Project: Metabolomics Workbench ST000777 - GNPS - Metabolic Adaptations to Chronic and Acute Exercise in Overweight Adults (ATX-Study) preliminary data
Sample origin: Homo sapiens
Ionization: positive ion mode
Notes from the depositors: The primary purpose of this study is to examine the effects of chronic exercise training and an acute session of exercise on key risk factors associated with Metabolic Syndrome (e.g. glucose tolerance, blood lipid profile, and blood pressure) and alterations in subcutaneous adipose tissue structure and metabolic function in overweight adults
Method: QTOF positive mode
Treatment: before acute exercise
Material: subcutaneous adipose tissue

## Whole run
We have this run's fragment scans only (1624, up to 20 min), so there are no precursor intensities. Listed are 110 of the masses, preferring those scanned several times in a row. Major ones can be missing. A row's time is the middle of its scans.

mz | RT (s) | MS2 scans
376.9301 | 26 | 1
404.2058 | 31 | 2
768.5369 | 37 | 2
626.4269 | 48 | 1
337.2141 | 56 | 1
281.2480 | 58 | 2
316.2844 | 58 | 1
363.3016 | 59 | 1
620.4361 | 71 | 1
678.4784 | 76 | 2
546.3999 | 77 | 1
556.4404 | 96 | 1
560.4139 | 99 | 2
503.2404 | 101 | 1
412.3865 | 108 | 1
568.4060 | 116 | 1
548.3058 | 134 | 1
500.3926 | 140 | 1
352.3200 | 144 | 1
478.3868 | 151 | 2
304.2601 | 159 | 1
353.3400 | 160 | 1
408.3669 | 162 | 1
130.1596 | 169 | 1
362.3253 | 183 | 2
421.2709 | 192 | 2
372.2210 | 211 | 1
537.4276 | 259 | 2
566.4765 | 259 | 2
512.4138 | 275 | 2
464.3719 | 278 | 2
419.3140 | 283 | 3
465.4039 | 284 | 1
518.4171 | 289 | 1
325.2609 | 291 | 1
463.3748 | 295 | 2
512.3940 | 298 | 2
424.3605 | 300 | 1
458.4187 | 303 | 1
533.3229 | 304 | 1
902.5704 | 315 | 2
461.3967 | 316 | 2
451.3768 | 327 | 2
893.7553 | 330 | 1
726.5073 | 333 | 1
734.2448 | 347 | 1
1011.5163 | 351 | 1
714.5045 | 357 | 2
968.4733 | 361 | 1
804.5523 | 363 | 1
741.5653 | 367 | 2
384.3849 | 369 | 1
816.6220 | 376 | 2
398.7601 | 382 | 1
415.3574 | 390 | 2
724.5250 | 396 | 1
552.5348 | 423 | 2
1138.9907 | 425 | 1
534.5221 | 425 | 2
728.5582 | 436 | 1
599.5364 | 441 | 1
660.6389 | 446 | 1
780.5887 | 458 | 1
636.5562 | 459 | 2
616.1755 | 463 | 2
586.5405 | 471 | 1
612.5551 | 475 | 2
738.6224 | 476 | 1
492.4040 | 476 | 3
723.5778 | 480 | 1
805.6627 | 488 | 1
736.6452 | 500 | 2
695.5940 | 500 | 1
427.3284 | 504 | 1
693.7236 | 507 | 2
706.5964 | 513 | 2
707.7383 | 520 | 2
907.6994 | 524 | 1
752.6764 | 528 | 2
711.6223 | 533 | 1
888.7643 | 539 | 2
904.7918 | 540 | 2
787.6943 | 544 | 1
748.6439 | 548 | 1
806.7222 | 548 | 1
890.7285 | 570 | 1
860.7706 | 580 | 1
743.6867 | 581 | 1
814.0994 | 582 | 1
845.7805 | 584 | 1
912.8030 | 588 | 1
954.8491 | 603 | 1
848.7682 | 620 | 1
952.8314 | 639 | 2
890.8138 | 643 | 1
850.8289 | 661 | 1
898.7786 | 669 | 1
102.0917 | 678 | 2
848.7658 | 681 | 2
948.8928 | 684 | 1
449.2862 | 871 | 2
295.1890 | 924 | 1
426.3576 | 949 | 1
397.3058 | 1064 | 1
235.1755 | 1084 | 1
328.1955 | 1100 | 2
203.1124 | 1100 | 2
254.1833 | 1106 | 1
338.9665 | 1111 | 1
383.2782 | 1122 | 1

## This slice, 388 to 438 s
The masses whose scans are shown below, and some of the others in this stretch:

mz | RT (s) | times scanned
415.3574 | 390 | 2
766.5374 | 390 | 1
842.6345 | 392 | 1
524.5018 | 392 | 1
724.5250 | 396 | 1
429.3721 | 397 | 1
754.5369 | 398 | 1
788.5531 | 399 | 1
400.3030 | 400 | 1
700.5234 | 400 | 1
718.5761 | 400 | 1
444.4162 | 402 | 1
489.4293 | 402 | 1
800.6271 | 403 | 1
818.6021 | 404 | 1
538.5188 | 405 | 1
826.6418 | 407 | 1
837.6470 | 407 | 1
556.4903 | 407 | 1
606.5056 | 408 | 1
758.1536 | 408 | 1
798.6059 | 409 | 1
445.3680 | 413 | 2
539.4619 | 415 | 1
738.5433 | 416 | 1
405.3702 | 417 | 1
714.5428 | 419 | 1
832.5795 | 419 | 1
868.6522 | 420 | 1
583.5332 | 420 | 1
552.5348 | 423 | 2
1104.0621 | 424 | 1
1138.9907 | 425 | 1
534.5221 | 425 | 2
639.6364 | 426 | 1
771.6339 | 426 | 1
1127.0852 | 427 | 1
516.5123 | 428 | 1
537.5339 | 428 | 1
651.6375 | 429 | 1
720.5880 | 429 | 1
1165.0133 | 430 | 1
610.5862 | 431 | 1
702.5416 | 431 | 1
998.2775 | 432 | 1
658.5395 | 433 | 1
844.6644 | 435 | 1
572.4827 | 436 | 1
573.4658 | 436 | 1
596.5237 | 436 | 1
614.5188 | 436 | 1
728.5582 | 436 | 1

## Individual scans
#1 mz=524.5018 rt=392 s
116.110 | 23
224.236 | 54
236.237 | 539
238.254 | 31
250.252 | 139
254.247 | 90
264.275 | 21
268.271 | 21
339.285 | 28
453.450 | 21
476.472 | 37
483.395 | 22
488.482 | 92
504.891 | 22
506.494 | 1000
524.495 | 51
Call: Probably Cer 33:1;O2, C33H65NO3, as [M+H]+. Estimated probability 0.79.
Peak assignments:
506.494 = C33H64NO2+ loss of H2O
488.482 = C33H62NO+ loss of 2 H2O
254.247 = C16H32NO+
250.252 = C17H32N+
236.237 = C16H30N+
224.236 = C15H30N+

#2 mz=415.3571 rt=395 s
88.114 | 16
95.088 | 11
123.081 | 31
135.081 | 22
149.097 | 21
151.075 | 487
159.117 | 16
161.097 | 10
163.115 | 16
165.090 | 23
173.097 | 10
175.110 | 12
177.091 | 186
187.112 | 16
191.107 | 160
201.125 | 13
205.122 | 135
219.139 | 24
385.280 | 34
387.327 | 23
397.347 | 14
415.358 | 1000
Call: Composition C28H47O2+; not identified further. This scan alone may not settle the call. Estimated probability 0.91.
Peak assignments:
415.358 = C28H47O2+ precursor
387.327 = C26H43O2+ loss of C2H4
219.139 = C14H19O2+
205.122 = C13H17O2+
191.107 = C12H15O2+
177.091 = C11H13O2+
151.075 = C9H11O2+
149.097 = C10H13O+
135.081 = C9H11O+
123.081 = C8H11O+

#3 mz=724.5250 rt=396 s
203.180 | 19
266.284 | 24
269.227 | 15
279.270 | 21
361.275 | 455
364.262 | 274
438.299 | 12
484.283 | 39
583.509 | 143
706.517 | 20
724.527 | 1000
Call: Tentatively the lipid PE O-36:5 (C41H74NO7P, [M+H]+). Estimated probability 0.59.
Peak assignments:
724.527 = C41H75NO7P+ precursor
706.517 = C41H73NO6P+ loss of H2O
583.509 = C39H67O3+
484.283 = C25H43NO6P+
361.275 = C23H37O3+
279.270 = C19H35O+
266.284 = C18H36N+
203.180 = C15H23+

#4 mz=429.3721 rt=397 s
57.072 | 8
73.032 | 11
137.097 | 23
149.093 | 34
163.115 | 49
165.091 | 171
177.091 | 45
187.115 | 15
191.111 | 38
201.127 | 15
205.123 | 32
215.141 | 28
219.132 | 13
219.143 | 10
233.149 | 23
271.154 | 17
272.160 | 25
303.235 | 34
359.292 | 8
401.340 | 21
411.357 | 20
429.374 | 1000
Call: Losses from the precursor: C2H4 to 401.340. Formula candidates: C29H49O2+, score 0.68. If C29H49O2+: fragment formulas: 401.340 C27H45O2+, 359.292 C24H39O2+, 303.235 C20H31O2+, 205.123 C13H17O2+, 201.127 C14H17O+, 177.091 C11H13O2+, 165.091 C10H13O2+, 137.097 C9H13O+. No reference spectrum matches.

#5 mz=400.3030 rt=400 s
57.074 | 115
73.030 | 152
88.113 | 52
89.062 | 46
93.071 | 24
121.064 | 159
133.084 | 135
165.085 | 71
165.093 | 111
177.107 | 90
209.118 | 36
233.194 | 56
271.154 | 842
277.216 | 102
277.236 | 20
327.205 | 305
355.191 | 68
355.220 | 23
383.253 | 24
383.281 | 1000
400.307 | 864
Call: [M+NH4]+ of C22H38O5; a weak lead is Triton X-45(n=4), CC(C)(C)CC(C)(C)c1ccc(OCCOCCOCCOCCO)cc1 or something close to it. Estimated probability 0.52. Class: Benzene and substituted derivatives.
Peak assignments:
400.307 = C22H42NO5+ precursor
383.281 = C22H39O5+ loss of NH3
271.154 = C14H23O5+
121.064 = C8H9O+
73.030 = C3H5O2+
Structure candidates for C22H38O5 [M+NH4]+, most likely first:
Triton X-45(n=4), CC(C)(C)CC(C)(C)c1ccc(OCCOCCOCCOCCO)cc1 (38%)
other (62%)

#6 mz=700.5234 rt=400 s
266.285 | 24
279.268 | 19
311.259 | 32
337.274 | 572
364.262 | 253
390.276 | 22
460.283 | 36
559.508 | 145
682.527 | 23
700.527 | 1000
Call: Tentatively the lipid PE O-34:3 (C39H74NO7P, [M+H]+). Estimated probability 0.57.
Peak assignments:
700.527 = C39H75NO7P+ precursor
559.508 = C37H67O3+
460.283 = C23H43NO6P+
337.274 = C21H37O3+
311.259 = C19H35O3+
266.285 = C18H36N+

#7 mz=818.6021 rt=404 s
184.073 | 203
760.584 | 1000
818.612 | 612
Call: Tentatively the lipid PC O-40:7 (C48H84NO7P, [M+H]+). Estimated probability 0.70.
Peak assignments:
818.612 = C48H85NO7P+ precursor
184.073 = C5H15NO4P+

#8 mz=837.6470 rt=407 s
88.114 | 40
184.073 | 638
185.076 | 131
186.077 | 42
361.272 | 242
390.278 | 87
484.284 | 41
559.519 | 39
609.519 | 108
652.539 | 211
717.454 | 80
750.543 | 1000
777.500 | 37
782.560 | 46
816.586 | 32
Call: Probably PC O-40:6, C48H86NO7P, as [M+NH4]+. Estimated probability 0.78.
Peak assignments:
750.543 = C43H77NO7P+ loss of C5H13N
484.284 = C25H43NO6P+
184.073 = C5H15NO4P+

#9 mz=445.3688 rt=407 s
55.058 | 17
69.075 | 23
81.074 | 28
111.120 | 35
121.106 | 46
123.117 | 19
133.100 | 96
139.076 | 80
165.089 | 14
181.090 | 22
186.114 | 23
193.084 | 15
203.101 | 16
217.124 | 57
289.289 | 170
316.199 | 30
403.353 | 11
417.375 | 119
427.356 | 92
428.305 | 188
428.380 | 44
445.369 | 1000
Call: Ion formula probably C29H49O3+. This scan alone may not settle the call. Estimated probability 0.85.
Peak assignments:
445.369 = C29H49O3+ precursor
427.356 = C29H47O2+ loss of H2O
417.375 = C28H49O2+ loss of CO
289.289 = C21H37+
217.124 = C14H17O2+
139.076 = C8H11O2+
133.100 = C10H13+
123.117 = C9H15+
Structure candidates for C29H48O3 [M+H]+, most likely first:
b-hydroxy-4b-methyl-5a-cholest-7-ene-4a-carboxylate, CC(C)CCCC(C)C1CCC2C3=CCC4C(C)(CCC(O)C4(C)C(=O)O)C3CCC21C (6%)
4alpha-carboxy-4beta-methyl-5alpha-cholest-8-en-3beta-ol, CC(C)CCCC(C)C1CCC2C3=C(CCC21C)C1(C)CCC(O)C(C)(C(=O)O)C1CC3 (6%)
CCC(C(C)C)C(O)C(O)C(C)C1CCC2C3CC(=O)C45CC4CCC5(C)C3CCC12C (6%)
CC(C)CCCC(C)C1CCC2C3CCC4(O)CC5OC(=O)CC5CC4(C)C3CCC12C (5%)
other (77%)

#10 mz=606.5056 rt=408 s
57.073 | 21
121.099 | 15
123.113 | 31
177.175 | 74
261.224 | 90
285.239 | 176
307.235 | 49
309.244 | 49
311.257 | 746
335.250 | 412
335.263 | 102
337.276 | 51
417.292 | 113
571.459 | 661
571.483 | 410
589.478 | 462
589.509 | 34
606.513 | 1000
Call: Likely formula C37H64O5 ([M+NH4]+, ion C37H68NO5+).

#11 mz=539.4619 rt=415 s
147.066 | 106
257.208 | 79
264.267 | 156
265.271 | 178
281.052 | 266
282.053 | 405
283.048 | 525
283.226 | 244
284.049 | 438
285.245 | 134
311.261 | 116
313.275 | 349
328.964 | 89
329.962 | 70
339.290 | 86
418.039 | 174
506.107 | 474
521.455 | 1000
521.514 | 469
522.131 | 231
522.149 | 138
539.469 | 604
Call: Ion formula probably C33H63O5+.

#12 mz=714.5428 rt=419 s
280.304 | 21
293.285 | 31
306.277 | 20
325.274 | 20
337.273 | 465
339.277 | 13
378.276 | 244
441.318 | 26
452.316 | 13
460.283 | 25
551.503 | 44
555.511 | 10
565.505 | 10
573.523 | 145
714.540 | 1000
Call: Ion formula probably C40H77NO7P+.
Peak assignments:
714.540 = C40H77NO7P+ precursor
573.523 = C38H69O3+
551.503 = C35H67O4+
460.283 = C23H43NO6P+
378.276 = C19H41NO4P+
337.273 = C21H37O3+
325.274 = C20H37O3+
293.285 = C20H37O+

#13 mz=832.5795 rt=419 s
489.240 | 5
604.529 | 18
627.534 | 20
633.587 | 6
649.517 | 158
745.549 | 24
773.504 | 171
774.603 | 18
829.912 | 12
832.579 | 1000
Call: Likely formula C46H84NO8P ([M+Na]+, ion C46H84NNaO8P+). Estimated probability 0.79. Class: Glycerophospholipids.
Peak assignments:
832.579 = C46H84NNaO8P+ precursor
773.504 = C43H75NaO8P+ loss of C3H9N

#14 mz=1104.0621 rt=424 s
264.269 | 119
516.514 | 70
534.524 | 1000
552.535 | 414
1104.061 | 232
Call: Ion formula probably C70H139N2O6+. Some main peaks are unassigned, so the spectrum may be mixed.

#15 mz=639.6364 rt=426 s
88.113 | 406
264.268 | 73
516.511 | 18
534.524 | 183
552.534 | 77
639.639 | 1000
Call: Small ions: 88.113 C5H14N+. Formula candidates: C40H83N2O3+, score 0.19. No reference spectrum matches.

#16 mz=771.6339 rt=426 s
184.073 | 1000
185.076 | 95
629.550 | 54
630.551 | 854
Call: Tentatively the lipid SM 39:2;O2 (C44H87N2O6P, [M+H]+). Estimated probability 0.56.
Peak assignments:
184.073 = C5H15NO4P+

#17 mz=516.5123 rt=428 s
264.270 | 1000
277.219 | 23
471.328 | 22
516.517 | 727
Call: Tentatively the lipid Cer 35:1;O2 (C35H69NO3, [M+H-2H2O]+). Estimated probability 0.67.
Peak assignments:
516.517 = C35H66NO+ precursor
264.270 = C18H34N+

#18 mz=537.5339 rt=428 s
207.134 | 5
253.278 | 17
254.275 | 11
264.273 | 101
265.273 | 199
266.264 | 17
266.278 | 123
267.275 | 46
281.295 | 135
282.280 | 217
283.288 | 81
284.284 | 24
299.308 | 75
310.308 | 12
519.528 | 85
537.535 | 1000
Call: Ion formula probably C34H69N2O2+. Estimated probability 0.52.
Peak assignments:
537.535 = C34H69N2O2+ precursor
519.528 = C34H67N2O+ loss of H2O
299.308 = C18H39N2O+
282.280 = C18H36NO+
281.295 = C18H37N2+
Structure candidates for C34H68N2O2 [M+H]+, most likely first:
N-(1-amino-3-hydroxyoctadec-4-en-2-yl)hexadecanamide, CCCCCCCCCCCCCC=CC(O)C(CN)NC(=O)CCCCCCCCCCCCCCC (20%)
other (80%)

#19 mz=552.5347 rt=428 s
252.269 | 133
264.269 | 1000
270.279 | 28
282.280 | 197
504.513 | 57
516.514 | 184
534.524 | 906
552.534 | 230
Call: Elutes with scan 17, and together they fit one molecule, C35H69NO3, as [M+H-2H2O]+ there and [M+H]+ here. Cer 18:1;O2/17:0, C35H69NO3, [M+H]+; ceramide by its class-specific fragments. Double-bond positions are not determined.
Peak assignments:
552.534 = C35H70NO3+ precursor
534.524 = C35H68NO2+ loss of H2O
516.514 = C35H66NO+ loss of 2 H2O
504.513 = C34H66NO+ loss of CH4O2
282.280 = C18H36NO+
264.269 = C18H34N+
252.269 = C17H34N+

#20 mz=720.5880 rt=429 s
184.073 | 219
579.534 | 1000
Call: Probably PC O-32:0, C40H82NO7P, as [M+H]+. This scan alone may not settle the call. Estimated probability 0.75.
Peak assignments:
579.534 = C37H71O4+
184.073 = C5H15NO4P+

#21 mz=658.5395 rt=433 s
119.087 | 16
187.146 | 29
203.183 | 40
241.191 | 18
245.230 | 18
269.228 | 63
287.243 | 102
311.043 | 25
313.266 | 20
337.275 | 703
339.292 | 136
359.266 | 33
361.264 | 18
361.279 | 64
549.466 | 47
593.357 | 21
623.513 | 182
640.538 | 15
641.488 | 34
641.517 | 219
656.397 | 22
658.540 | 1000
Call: Ion formula probably C41H72NO5+.
Peak assignments:
658.540 = C41H72NO5+ precursor
641.517 = C41H69O5+ loss of NH3
549.466 = C38H61O2+
337.275 = C21H37O3+
269.228 = C20H29+

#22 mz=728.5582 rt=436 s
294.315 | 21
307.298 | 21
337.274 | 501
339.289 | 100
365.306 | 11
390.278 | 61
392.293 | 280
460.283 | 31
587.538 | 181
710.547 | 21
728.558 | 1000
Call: Tentatively the lipid PE O-36:3 (C41H78NO7P, [M+H]+). Estimated probability 0.52.
Peak assignments:
728.558 = C41H79NO7P+ precursor
710.547 = C41H77NO6P+ loss of H2O
587.538 = C39H71O3+
460.283 = C23H43NO6P+
339.289 = C21H39O3+
337.274 = C21H37O3+
307.298 = C21H39O+
294.315 = C20H40N+

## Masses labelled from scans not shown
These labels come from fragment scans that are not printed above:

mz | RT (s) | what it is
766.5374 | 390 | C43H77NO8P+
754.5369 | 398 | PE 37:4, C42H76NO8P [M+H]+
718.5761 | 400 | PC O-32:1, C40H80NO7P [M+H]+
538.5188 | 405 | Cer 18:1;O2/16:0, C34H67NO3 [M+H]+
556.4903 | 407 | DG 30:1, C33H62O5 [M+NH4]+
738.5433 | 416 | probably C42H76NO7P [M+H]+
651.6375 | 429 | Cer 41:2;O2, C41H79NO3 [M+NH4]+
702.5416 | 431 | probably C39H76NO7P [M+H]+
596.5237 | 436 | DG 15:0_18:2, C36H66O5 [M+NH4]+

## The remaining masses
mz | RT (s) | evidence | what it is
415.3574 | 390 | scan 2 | probably C28H47O2+
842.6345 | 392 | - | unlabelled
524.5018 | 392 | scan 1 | likely Cer 33:1;O2, C33H65NO3 [M+H]+
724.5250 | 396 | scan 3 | tentatively PE O-36:5, C41H74NO7P [M+H]+
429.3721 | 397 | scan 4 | unlabelled
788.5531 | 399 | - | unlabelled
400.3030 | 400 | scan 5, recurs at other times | tentatively Triton X-45(n=4) or an isomer, C22H38O5 [M+NH4]+, usually a lab contaminant (perhaps background, or a peak's tail)
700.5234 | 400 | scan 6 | tentatively PE O-34:3, C39H74NO7P [M+H]+
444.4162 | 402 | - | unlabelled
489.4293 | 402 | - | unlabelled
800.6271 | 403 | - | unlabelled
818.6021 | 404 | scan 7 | tentatively PC O-40:7, C48H84NO7P [M+H]+
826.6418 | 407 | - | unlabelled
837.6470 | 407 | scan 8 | likely PC O-40:6, C48H86NO7P [M+NH4]+
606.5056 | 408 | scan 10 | probably C37H64O5 [M+NH4]+
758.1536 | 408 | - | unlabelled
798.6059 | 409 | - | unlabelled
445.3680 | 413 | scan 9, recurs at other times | tentatively C29H49O3+ (perhaps background, or a peak's tail)
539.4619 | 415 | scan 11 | tentatively C33H63O5+
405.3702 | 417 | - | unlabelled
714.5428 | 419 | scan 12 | tentatively C40H77NO7P+
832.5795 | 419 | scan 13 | probably C46H84NO8P [M+Na]+
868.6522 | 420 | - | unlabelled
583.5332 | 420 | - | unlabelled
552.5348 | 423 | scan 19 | Cer 18:1;O2/17:0, C35H69NO3 [M+H]+
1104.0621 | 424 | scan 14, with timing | probably [2M+H]+ of the molecule that gives 552.5348 (Cer 18:1;O2/17:0)
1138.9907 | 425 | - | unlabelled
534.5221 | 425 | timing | probably [M+H-H2O]+ of the molecule that gives 552.5348 (Cer 18:1;O2/17:0)
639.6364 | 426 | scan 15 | unlabelled
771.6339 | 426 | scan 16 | tentatively SM 39:2;O2, C44H87N2O6P [M+H]+
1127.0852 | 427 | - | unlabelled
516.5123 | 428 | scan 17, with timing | probably [M+H-2H2O]+ of the molecule that gives 552.5348 (Cer 18:1;O2/17:0)
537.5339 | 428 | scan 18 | tentatively C34H69N2O2+
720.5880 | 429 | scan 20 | likely PC O-32:0, C40H82NO7P [M+H]+
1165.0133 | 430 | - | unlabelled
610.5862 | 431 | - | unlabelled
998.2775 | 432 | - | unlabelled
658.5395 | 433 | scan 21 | tentatively C41H72NO5+
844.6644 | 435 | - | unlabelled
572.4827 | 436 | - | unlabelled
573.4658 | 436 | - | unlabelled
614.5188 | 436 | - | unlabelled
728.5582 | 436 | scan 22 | tentatively PE O-36:3, C41H78NO7P [M+H]+

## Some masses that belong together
- At 423 s, 4 masses probably come from one molecule, Cer 18:1;O2/17:0 (C35H69NO3): 552.5348 [M+H]+, 534.5221 [M+H-H2O]+, 516.5123 [M+H-2H2O]+ and 1104.0621 [2M+H]+.